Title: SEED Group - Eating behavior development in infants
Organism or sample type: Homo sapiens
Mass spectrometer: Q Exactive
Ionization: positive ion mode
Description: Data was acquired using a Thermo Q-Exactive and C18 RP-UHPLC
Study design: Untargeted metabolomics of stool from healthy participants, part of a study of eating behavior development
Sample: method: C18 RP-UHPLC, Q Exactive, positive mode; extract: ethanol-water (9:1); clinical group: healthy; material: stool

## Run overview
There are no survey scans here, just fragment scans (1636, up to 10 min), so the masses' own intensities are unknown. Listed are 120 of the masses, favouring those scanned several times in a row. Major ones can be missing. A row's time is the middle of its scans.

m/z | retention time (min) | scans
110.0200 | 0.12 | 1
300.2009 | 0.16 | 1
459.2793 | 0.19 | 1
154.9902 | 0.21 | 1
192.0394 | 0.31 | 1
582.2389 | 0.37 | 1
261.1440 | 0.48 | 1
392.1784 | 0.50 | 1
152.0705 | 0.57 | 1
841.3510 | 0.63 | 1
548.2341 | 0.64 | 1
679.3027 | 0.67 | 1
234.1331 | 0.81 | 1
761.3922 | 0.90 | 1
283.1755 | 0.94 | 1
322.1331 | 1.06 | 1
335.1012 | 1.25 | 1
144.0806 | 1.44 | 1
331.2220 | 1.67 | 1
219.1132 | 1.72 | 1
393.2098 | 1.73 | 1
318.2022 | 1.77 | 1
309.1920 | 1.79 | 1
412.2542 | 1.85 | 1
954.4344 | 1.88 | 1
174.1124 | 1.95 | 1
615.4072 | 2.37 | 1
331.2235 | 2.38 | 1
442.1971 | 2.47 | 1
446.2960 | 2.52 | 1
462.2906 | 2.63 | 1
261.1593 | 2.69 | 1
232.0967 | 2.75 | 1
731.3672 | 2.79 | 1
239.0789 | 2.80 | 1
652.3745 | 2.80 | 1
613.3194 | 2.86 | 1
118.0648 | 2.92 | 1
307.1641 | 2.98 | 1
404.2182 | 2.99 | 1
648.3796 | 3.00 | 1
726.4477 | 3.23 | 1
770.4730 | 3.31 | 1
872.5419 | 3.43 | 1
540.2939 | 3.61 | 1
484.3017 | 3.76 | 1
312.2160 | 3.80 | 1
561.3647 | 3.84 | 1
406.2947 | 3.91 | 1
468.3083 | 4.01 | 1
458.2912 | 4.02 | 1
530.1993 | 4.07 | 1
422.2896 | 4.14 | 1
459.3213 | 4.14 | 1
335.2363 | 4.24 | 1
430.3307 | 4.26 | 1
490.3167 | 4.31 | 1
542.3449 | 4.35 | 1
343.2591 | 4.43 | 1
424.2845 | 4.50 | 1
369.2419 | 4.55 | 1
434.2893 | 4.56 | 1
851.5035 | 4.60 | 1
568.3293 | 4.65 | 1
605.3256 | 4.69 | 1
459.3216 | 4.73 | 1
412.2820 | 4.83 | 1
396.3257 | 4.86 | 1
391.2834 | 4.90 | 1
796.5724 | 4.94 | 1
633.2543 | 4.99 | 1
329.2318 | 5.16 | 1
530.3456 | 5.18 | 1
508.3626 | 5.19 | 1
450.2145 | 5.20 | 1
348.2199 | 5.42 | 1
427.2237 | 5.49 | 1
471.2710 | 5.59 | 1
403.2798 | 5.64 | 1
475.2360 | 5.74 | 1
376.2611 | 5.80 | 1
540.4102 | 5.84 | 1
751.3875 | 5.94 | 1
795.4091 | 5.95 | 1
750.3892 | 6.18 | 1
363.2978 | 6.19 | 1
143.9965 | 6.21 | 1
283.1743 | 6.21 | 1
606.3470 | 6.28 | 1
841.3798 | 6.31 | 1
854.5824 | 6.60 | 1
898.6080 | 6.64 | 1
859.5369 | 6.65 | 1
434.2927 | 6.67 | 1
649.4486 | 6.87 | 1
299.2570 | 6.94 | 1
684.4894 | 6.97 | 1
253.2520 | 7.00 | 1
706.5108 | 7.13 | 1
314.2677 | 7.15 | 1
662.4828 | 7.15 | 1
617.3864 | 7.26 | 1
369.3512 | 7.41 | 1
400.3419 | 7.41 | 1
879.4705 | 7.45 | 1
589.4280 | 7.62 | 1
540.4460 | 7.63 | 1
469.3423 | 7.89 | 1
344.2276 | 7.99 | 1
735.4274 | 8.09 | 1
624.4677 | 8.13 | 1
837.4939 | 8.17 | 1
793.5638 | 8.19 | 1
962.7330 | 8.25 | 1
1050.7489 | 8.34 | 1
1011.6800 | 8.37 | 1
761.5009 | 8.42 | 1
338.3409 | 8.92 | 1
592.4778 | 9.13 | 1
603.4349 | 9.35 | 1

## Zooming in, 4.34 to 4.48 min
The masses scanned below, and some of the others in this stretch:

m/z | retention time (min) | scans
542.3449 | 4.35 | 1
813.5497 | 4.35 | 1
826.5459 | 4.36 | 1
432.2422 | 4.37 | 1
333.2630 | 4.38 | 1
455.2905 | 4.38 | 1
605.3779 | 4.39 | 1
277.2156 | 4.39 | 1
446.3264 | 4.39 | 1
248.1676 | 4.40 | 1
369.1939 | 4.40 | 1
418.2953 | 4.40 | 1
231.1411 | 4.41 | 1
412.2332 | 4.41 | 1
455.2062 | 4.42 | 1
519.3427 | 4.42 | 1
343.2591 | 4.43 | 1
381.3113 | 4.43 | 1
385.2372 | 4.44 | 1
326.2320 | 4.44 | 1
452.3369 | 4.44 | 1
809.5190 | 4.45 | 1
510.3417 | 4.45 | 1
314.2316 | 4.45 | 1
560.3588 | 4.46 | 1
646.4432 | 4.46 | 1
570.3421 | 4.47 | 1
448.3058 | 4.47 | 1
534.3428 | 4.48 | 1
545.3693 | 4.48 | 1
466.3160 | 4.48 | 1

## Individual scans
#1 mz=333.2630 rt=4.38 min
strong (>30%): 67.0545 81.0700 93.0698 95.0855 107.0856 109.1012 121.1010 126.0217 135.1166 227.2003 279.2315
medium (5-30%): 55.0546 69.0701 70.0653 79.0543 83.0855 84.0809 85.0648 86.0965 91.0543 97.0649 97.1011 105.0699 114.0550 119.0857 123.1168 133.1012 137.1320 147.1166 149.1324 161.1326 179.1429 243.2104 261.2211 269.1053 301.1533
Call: Losses from the precursor: 3 H2O to 279.2315. By mass alone: 161.1326 C12H17+, 123.1168 C9H15+, 121.1010 C9H13+, 119.0857 C9H11+, 114.0550 C5H8NO2+, 109.1012 C8H13+, 107.0856 C8H11+, 105.0699 C8H9+, 97.1011 C7H13+, 97.0649 C6H9O+, 95.0855 C7H11+, 93.0698 C7H9+, 91.0543 C7H7+, 86.0965 C5H12N+, 85.0648 C5H9O+, 84.0809 C5H10N+, 83.0855 C6H11+, 81.0700 C6H9+, 79.0543 C6H7+, 70.0653 C4H8N+, 69.0701 C5H9+, 67.0545 C5H7+, 55.0546 C4H7+. Often a marker: 86.0965 (leucine or isoleucine immonium), 84.0809 (lysine or pipecolate immonium); isomers are possible.

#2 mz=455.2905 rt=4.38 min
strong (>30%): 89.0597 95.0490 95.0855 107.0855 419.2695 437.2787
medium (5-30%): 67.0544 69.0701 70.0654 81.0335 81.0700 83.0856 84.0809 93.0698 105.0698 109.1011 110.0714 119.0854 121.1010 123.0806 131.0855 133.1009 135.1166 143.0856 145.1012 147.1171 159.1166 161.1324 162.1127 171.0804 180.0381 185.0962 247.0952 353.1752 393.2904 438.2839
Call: Candidate ion formulas, none certain: C27H39N2O4+ 0.69. Top candidate: [M+H]+ of C27H38N2O4. Assuming C27H39N2O4+: assigned ions: 437.2787 C27H37N2O3+, 419.2695 C27H35N2O2+, 393.2904 C26H37N2O+, 353.1752 C22H25O4+, 247.0952 C14H15O4+, 185.0962 C13H13O+, 171.0804 C12H11O+, 162.1127 C7H16NO3+, 161.1324 C12H17+, 159.1166 C12H15+, 147.1171 C11H15+, 145.1012 C11H13+, 143.0856 C11H11+, 135.1166 C10H15+, 131.0855 C10H11+, 123.0806 C8H11O+, 121.1010 C9H13+, 119.0854 C9H11+, 109.1011 C8H13+, 107.0855 C8H11+, 105.0698 C8H9+, 95.0855 C7H11+, 95.0490 C6H7O+, 93.0698 C7H9+, 84.0809 C5H10N+, 83.0856 C6H11+, 81.0700 C6H9+, 81.0335 C5H5O+, 70.0654 C4H8N+, 69.0701 C5H9+, 67.0544 C5H7+. Losses from the precursor: 2 H2O to 419.2695.

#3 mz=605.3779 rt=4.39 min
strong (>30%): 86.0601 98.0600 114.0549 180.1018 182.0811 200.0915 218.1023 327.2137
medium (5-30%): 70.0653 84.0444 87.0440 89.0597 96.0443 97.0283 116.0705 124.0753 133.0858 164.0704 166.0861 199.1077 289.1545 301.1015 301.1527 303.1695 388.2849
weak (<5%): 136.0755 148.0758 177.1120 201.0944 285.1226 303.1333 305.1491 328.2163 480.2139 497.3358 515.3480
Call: Candidate ion formulas, none certain: C33H53N2O8+ 0.35. By mass alone: 116.0705 C5H10NO2+, 114.0549 C5H8NO2+, 98.0600 C5H8NO+, 97.0283 C5H5O2+, 96.0443 C5H6NO+, 89.0597 C4H9O2+, 87.0440 C4H7O2+, 86.0601 C4H8NO+, 84.0444 C4H6NO+, 70.0653 C4H8N+. Often a marker: 89.0597 (polyethylene glycol unit); isomers are possible.

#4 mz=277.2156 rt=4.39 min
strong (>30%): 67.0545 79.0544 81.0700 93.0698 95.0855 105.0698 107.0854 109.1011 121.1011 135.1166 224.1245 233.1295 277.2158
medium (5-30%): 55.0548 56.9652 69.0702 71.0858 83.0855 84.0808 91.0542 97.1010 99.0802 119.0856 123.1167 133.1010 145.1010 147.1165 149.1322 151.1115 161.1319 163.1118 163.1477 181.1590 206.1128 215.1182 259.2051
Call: Losses from the precursor: H2O to 259.2051. By mass alone: 163.1477 C12H19+, 163.1118 C11H15O+, 161.1319 C12H17+, 151.1115 C10H15O+, 149.1322 C11H17+, 147.1165 C11H15+, 145.1010 C11H13+, 135.1166 C10H15+, 123.1167 C9H15+, 121.1011 C9H13+, 119.0856 C9H11+, 109.1011 C8H13+, 107.0854 C8H11+, 105.0698 C8H9+, 99.0802 C6H11O+, 97.1010 C7H13+, 95.0855 C7H11+, 93.0698 C7H9+, 91.0542 C7H7+, 84.0808 C5H10N+, 83.0855 C6H11+, 81.0700 C6H9+, 79.0544 C6H7+, 71.0858 C5H11+, 69.0702 C5H9+, 67.0545 C5H7+, 55.0548 C4H7+. Often a marker: 91.0542 (benzyl or tropylium), 84.0808 (lysine or pipecolate immonium); isomers are possible.

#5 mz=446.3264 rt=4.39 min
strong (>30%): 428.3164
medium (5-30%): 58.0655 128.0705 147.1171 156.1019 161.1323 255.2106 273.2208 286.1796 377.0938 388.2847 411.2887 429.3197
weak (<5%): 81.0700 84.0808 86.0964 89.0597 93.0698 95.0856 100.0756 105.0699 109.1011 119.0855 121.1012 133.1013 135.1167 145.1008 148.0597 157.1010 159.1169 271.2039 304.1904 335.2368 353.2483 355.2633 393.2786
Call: The ion is C27H44NO4+. Class: Steroids and steroid derivatives.
Annotated peaks:
  58.0655 C3H8N+
  81.0700 C6H9+
  95.0856 C7H11+
  121.1012 C9H13+
  128.0705 C6H10NO2+
  147.1171 C11H15+
  156.1019 C8H14NO2+
  159.1169 C12H15+
  161.1323 C12H17+
  255.2106 C19H27+
  273.2208 C19H29O+
  286.1796 C18H24NO2+
  335.2368 C24H31O+
  388.2847 C24H38NO3+ (C3H6O lost)
  411.2887 C27H39O3+ (H2O + NH3 lost)
  428.3164 C27H42NO3+ (H2O lost)

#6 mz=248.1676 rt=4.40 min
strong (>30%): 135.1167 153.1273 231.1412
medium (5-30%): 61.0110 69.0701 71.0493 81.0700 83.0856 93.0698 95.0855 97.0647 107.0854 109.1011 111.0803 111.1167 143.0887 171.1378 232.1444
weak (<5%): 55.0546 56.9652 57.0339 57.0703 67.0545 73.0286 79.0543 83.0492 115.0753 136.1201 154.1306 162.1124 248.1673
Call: The ion is C12H26NO2S+.
Annotated peaks:
  57.0703 C4H9+
  61.0110 C2H5S+
  69.0701 C5H9+
  71.0493 C4H7O+
  79.0543 C6H7+
  81.0700 C6H9+
  83.0856 C6H11+
  93.0698 C7H9+
  95.0855 C7H11+
  97.0647 C6H9O+
  107.0854 C8H11+
  109.1011 C8H13+
  111.0803 C7H11O+
  111.1167 C8H15+
  135.1167 C10H15+
  143.0887 C8H15S+
  153.1273 C10H17O+
  171.1378 C10H19O2+ (C2H7NS lost)
  231.1412 C12H23O2S+ (NH3 lost)
  248.1673 precursor

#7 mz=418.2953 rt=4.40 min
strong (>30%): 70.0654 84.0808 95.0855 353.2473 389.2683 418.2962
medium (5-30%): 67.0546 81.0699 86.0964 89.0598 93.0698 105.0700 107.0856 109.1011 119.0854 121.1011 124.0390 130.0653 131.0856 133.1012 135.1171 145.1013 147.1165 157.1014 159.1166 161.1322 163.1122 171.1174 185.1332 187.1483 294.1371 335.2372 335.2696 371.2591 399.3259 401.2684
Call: The ion is C25H40NO4+.
Annotated peaks:
  67.0546 C5H7+
  70.0654 C4H8N+
  81.0699 C6H9+
  84.0808 C5H10N+
  86.0964 C5H12N+
  93.0698 C7H9+
  95.0855 C7H11+
  105.0700 C8H9+
  107.0856 C8H11+
  109.1011 C8H13+
  119.0854 C9H11+
  121.1011 C9H13+
  124.0390 C6H6NO2+
  130.0653 C9H8N+
  131.0856 C10H11+
  135.1171 C10H15+
  145.1013 C11H13+
  147.1165 C11H15+
  157.1014 C12H13+
  159.1166 C12H15+
  161.1322 C12H17+
  163.1122 C11H15O+
  171.1174 C13H15+
  185.1332 C14H17+
  187.1483 C14H19+
  335.2372 C24H31O+
  353.2473 C24H33O2+
  371.2591 C24H35O3+ (CH5NO lost)
  389.2683 C24H37O4+ (CH3N lost)
  401.2684 C25H37O4+ (NH3 lost)
  418.2962 precursor

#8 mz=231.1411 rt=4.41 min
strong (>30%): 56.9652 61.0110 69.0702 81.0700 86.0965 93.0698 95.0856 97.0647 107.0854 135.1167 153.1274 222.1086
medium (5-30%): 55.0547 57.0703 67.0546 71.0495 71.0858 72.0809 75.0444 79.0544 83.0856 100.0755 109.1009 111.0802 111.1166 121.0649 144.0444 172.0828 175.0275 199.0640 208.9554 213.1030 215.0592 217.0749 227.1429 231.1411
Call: By mass alone: 153.1274 C10H17O+, 111.1166 C8H15+, 111.0802 C7H11O+, 109.1009 C8H13+, 97.0647 C6H9O+, 95.0856 C7H11+, 83.0856 C6H11+, 81.0700 C6H9+, 75.0444 C3H7O2+, 72.0809 C4H10N+, 71.0858 C5H11+, 71.0495 C4H7O+, 69.0702 C5H9+, 67.0546 C5H7+, 57.0703 C4H9+, 55.0547 C4H7+.

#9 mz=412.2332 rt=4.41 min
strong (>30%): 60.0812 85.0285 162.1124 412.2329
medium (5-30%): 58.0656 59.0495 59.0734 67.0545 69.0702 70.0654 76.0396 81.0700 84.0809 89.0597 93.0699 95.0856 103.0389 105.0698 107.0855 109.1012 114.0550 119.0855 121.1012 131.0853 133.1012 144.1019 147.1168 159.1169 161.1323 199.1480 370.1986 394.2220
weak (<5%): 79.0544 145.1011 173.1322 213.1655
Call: Ion formula probably C21H34NO7+.
Annotated peaks:
  58.0656 C3H8N+
  59.0495 C3H7O+
  60.0812 C3H10N+
  67.0545 C5H7+
  69.0702 C5H9+
  70.0654 C4H8N+
  76.0396 C2H6NO2+
  79.0544 C6H7+
  81.0700 C6H9+
  84.0809 C5H10N+
  85.0285 C4H5O2+
  89.0597 C4H9O2+
  93.0699 C7H9+
  95.0856 C7H11+
  103.0389 C4H7O3+
  105.0698 C8H9+
  107.0855 C8H11+
  109.1012 C8H13+
  114.0550 C5H8NO2+
  119.0855 C9H11+
  121.1012 C9H13+
  131.0853 C10H11+
  144.1019 C7H14NO2+
  145.1011 C11H13+
  147.1168 C11H15+
  159.1169 C12H15+
  161.1323 C12H17+
  162.1124 C7H16NO3+
  173.1322 C13H17+
  199.1480 C15H19+
  394.2220 C21H32NO6+ (H2O lost)
  412.2329 precursor

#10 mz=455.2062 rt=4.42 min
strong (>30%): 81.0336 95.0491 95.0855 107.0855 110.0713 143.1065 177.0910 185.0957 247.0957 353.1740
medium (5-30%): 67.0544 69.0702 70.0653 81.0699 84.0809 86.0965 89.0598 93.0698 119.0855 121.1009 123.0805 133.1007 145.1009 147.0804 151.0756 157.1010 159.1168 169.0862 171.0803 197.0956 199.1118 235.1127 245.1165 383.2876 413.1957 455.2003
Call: Losses from the precursor: C2H2O to 413.1957. By mass alone: 169.0862 C9H13O3+, 159.1168 C12H15+, 157.1010 C12H13+, 151.0756 C9H11O2+, 145.1009 C11H13+, 143.1065 C8H15O2+, 123.0805 C8H11O+, 121.1009 C9H13+, 119.0855 C9H11+, 110.0713 C5H8N3+, 107.0855 C8H11+, 95.0855 C7H11+, 95.0491 C6H7O+, 93.0698 C7H9+, 89.0598 C4H9O2+, 86.0965 C5H12N+, 84.0809 C5H10N+, 81.0699 C6H9+, 81.0336 C5H5O+, 70.0653 C4H8N+, 69.0702 C5H9+, 67.0544 C5H7+. Often a marker: 110.0713 (histidine immonium), 89.0598 (polyethylene glycol unit), 86.0965 (leucine or isoleucine immonium); isomers are possible.

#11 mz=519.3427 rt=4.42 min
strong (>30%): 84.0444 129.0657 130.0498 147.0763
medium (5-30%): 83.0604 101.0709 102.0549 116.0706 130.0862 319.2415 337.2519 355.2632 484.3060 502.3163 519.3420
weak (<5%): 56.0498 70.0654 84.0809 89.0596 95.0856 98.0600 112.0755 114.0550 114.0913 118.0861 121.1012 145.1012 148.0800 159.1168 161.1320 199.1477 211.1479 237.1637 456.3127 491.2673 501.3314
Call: The ion is C29H47N2O6+. Class: Steroids and steroid derivatives.
Annotated peaks:
  83.0604 C4H7N2+
  84.0444 C4H6NO+
  84.0809 C5H10N+
  101.0709 C4H9N2O+
  102.0549 C4H8NO2+
  116.0706 C5H10NO2+
  129.0657 C5H9N2O2+
  130.0498 C5H8NO3+
  130.0862 C6H12NO2+
  147.0763 C5H11N2O3+
  159.1168 C12H15+
  211.1479 C16H19+
  237.1637 C18H21+
  337.2519 C24H33O+
  355.2632 C24H35O2+
  484.3060 C29H42NO5+ (H2O + NH3 lost)
  501.3314 C29H45N2O5+ (H2O lost)
  502.3163 C29H44NO6+ (NH3 lost)
  519.3420 precursor

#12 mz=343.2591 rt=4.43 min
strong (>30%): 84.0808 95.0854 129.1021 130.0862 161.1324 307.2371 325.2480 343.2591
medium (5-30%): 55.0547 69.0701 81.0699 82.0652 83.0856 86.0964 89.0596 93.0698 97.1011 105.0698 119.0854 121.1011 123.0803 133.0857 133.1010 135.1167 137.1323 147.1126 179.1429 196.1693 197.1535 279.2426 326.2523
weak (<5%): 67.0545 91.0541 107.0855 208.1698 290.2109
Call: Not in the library, but it fragments like FA 12:2 amide of lysine offset by +18.0106 = +H2O. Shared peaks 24, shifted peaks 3. That gives C18H35N2O4+. The scaffold is a hypothesis.
Annotated peaks:
  55.0547 C4H7+
  67.0545 C5H7+
  69.0701 C5H9+
  81.0699 C6H9+
  83.0856 C6H11+
  84.0808 C5H10N+
  86.0964 C5H12N+
  91.0541 C7H7+
  93.0698 C7H9+
  95.0854 C7H11+
  97.1011 C7H13+
  105.0698 C8H9+
  107.0855 C8H11+
  119.0854 C9H11+
  121.1011 C9H13+
  123.0803 C8H11O+
  129.1021 C6H13N2O+
  130.0862 C6H12NO2+
  135.1167 C10H15+
  147.1126 C6H15N2O2+
  161.1324 C12H17+
  179.1429 C12H19O+
  196.1693 C12H22NO+
  197.1535 C12H21O2+
  279.2426 C17H31N2O+ (CH2O2 + H2O lost)
  307.2371 C18H31N2O2+ (2 H2O lost)
  325.2480 C18H33N2O3+ (H2O lost)
  343.2591 precursor

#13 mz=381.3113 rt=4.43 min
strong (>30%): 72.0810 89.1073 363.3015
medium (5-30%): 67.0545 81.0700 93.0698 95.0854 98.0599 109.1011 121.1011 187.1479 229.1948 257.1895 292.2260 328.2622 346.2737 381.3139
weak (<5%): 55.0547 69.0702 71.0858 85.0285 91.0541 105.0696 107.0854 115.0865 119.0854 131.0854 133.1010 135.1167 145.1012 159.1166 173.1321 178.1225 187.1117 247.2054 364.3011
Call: Ion C22H41N2O3+, likely [M+H]+ of C22H40N2O3; structure open.
Possible structures for C22H40N2O3 [M+H]+ (probability):
  CCCCCC(O)C=CC1CCC(=O)C1CCCCC(=O)NCCCCN (in silico), p=0.11
  not listed, p=0.89
Annotated peaks:
  67.0545 C5H7+
  72.0810 C4H10N+
  81.0700 C6H9+
  89.1073 C4H13N2+
  91.0541 C7H7+
  93.0698 C7H9+
  95.0854 C7H11+
  98.0599 C5H8NO+
  109.1011 C8H13+
  119.0854 C9H11+
  121.1011 C9H13+
  131.0854 C10H11+
  145.1012 C11H13+
  187.1479 C14H19+
  247.2054 C17H27O+
  292.2260 C18H30NO2+ (C4H11NO lost)
  328.2622 C22H34NO+ (2 H2O + NH3 lost)
  346.2737 C22H36NO2+ (H2O + NH3 lost)
  363.3015 C22H39N2O2+ (H2O lost)
  381.3139 precursor

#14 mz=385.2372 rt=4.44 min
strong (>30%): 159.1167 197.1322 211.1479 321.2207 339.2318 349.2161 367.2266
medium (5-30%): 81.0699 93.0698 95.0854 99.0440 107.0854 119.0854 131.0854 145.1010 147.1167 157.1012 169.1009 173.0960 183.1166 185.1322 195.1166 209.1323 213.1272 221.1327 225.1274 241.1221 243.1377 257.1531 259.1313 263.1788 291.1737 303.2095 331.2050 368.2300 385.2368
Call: The ion is C24H33O4+. Class: Steroids and steroid derivatives.
Possible structures for C24H34O5 [M+H-H2O]+ (probability):
  Dehydrocholic acid, CC(CCC(=O)O)C1CCC2C3C(=O)CC4CC(=O)CCC4(C)C3CC(=O)C12C, p=0.20
  3,12,15-Trioxo-5beta-cholan-24-oic Acid, CC(CCC(=O)O)C1CC(=O)C2C3CCC4CC(=O)CCC4(C)C3CC(=O)C12C, p=0.07
  not listed, p=0.73
Annotated peaks:
  81.0699 C6H9+
  93.0698 C7H9+
  95.0854 C7H11+
  99.0440 C5H7O2+
  107.0854 C8H11+
  119.0854 C9H11+
  131.0854 C10H11+
  145.1010 C11H13+
  147.1167 C11H15+
  157.1012 C12H13+
  159.1167 C12H15+
  169.1009 C13H13+
  173.0960 C12H13O+
  183.1166 C14H15+
  185.1322 C14H17+
  195.1166 C15H15+
  197.1322 C15H17+
  209.1323 C16H17+
  211.1479 C16H19+
  213.1272 C15H17O+
  221.1327 C17H17+
  225.1274 C16H17O+
  241.1221 C16H17O2+
  243.1377 C16H19O2+
  257.1531 C17H21O2+
  263.1788 C20H23+
  291.1737 C21H23O+
  303.2095 C23H27+
  321.2207 C23H29O+ (CH2O2 + H2O lost)
  331.2050 C24H27O+ (3 H2O lost)
  339.2318 C23H31O2+ (CH2O2 lost)
  349.2161 C24H29O2+ (2 H2O lost)
  367.2266 C24H31O3+ (H2O lost)
  385.2368 precursor

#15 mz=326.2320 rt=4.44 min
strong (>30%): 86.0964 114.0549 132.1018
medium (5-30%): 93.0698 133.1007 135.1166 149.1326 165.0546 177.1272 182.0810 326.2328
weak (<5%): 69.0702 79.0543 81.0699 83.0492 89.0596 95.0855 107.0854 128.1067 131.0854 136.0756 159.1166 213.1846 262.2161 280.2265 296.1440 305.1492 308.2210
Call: Ion C18H32NO4+, likely [M+H]+ of C18H31NO4; structure open. Class: Carboxylic acids and derivatives.
Annotated peaks:
  86.0964 C5H12N+
  93.0698 C7H9+
  114.0549 C5H8NO2+
  132.1018 C6H14NO2+
  135.1166 C10H15+
  136.0756 C8H10NO+
  149.1326 C11H17+
  165.0546 C9H9O3+
  177.1272 C12H17O+
  182.0810 C9H12NO3+
  262.2161 C17H28NO+ (CH2O2 + H2O lost)
  308.2210 C18H30NO3+ (H2O lost)
  326.2328 precursor

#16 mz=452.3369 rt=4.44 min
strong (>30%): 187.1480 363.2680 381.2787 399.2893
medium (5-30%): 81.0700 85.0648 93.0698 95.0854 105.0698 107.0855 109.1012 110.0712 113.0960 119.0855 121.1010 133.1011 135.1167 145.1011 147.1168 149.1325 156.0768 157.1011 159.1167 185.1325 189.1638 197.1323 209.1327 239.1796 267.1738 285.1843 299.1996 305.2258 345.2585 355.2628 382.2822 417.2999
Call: Ion C26H46NO5+, likely [M+NH4]+ of C26H42O5; structure open. Class: Steroids and steroid derivatives.
Annotated peaks:
  81.0700 C6H9+
  85.0648 C5H9O+
  93.0698 C7H9+
  95.0854 C7H11+
  105.0698 C8H9+
  107.0855 C8H11+
  109.1012 C8H13+
  113.0960 C7H13O+
  119.0855 C9H11+
  121.1010 C9H13+
  135.1167 C10H15+
  145.1011 C11H13+
  147.1168 C11H15+
  149.1325 C11H17+
  157.1011 C12H13+
  159.1167 C12H15+
  185.1325 C14H17+
  187.1480 C14H19+
  189.1638 C14H21+
  197.1323 C15H17+
  209.1327 C16H17+
  239.1796 C18H23+
  305.2258 C23H29+
  355.2628 C24H35O2+
  363.2680 C26H35O+
  381.2787 C26H37O2+
  399.2893 C26H39O3+ (2 H2O + NH3 lost)
  417.2999 C26H41O4+ (H2O + NH3 lost)

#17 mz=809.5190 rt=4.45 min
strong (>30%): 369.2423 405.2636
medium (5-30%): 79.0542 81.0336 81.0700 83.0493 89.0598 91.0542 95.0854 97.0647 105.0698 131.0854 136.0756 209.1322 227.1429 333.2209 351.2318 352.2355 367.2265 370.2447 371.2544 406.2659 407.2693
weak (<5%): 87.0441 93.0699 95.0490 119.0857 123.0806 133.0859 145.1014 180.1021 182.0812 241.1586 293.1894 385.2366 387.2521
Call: Ion formula probably C48H73O10+.
Annotated peaks:
  79.0542 C6H7+
  81.0336 C5H5O+
  81.0700 C6H9+
  83.0493 C5H7O+
  87.0441 C4H7O2+
  91.0542 C7H7+
  93.0699 C7H9+
  95.0490 C6H7O+
  95.0854 C7H11+
  97.0647 C6H9O+
  105.0698 C8H9+
  119.0857 C9H11+
  123.0806 C8H11O+
  131.0854 C10H11+
  145.1014 C11H13+
  209.1322 C16H17+
  227.1429 C16H19O+
  241.1586 C17H21O+
  293.1894 C21H25O+
  333.2209 C24H29O+
  351.2318 C24H31O2+
  367.2265 C24H31O3+
  369.2423 C24H33O3+
  385.2366 C24H33O4+
  387.2521 C24H35O4+
  405.2636 C24H37O5+

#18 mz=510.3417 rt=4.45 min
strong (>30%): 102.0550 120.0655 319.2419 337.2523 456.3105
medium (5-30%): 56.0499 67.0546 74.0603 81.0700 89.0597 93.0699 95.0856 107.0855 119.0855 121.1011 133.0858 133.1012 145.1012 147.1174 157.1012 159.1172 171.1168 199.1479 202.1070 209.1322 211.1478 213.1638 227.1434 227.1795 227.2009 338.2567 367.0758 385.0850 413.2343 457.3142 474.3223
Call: [M+H]+ of C28H47NO7. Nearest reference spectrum Thr-CA, C1(O)CC2C(C(O)CC3CC(O)CCC32C)C2CCC(C(C)CCC(=O)NC(C(=O)O)C(C)O)C12C; the fit is partial, so an isomer is as likely. Ambiguous: Thr-bMCA (CC(O)C(NC(=O)CCC(C)C1CCC2C3C(O)C(O)C4CC(O)CCC4(C)C3CCC12C)C(=O)O) fits too.
Annotated peaks:
  81.0700 C6H9+
  95.0856 C7H11+
  102.0550 C4H8NO2+
  107.0855 C8H11+
  119.0855 C9H11+
  120.0655 C4H10NO3+
  121.1011 C9H13+
  145.1012 C11H13+
  147.1174 C11H15+
  157.1012 C12H13+
  159.1172 C12H15+
  171.1168 C13H15+
  199.1479 C15H19+
  202.1070 C9H16NO4+
  209.1322 C16H17+
  211.1478 C16H19+
  213.1638 C16H21+
  227.1434 C16H19O+
  227.1795 C17H23+
  456.3105 C28H42NO4+ (3 H2O lost)
  474.3223 C28H44NO5+ (2 H2O lost)

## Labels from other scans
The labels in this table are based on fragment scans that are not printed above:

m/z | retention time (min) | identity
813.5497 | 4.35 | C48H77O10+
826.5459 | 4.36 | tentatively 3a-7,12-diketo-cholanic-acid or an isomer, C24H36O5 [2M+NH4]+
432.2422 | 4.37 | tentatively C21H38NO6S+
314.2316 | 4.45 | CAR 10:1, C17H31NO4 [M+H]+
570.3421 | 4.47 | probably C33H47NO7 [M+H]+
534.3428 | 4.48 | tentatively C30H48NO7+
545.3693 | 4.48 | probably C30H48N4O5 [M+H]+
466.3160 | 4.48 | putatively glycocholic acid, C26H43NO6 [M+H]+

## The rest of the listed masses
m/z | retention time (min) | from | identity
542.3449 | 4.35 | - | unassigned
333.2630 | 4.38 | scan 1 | unassigned
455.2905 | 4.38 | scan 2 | unassigned
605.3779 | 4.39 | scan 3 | unassigned
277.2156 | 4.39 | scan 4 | unassigned
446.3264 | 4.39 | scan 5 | C27H44NO4+
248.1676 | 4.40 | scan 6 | C12H26NO2S+
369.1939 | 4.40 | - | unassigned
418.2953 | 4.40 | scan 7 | C25H40NO4+
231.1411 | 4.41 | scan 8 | unassigned
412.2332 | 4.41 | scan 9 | tentatively C21H34NO7+
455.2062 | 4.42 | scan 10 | unassigned
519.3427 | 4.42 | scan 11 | C29H47N2O6+
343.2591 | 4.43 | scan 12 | C18H35N2O4+
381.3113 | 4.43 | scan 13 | probably C22H40N2O3 [M+H]+
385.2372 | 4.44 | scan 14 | C24H33O4+
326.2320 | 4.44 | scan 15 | probably C18H31NO4 [M+H]+
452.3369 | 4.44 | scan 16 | probably C26H42O5 [M+NH4]+
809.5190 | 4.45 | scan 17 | tentatively C48H73O10+
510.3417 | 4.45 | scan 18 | tentatively Thr-CA or an isomer, C28H47NO7 [M+H]+
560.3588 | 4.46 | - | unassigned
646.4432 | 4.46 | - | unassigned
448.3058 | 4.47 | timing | probably [M+H-H2O]+ of the molecule that gives 466.3160 (putatively glycocholic acid)

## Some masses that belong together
- At 4.48 min, 2 masses probably come from one molecule, putatively glycocholic acid (C26H43NO6): 466.3160 [M+H]+ and 448.3058 [M+H-H2O]+.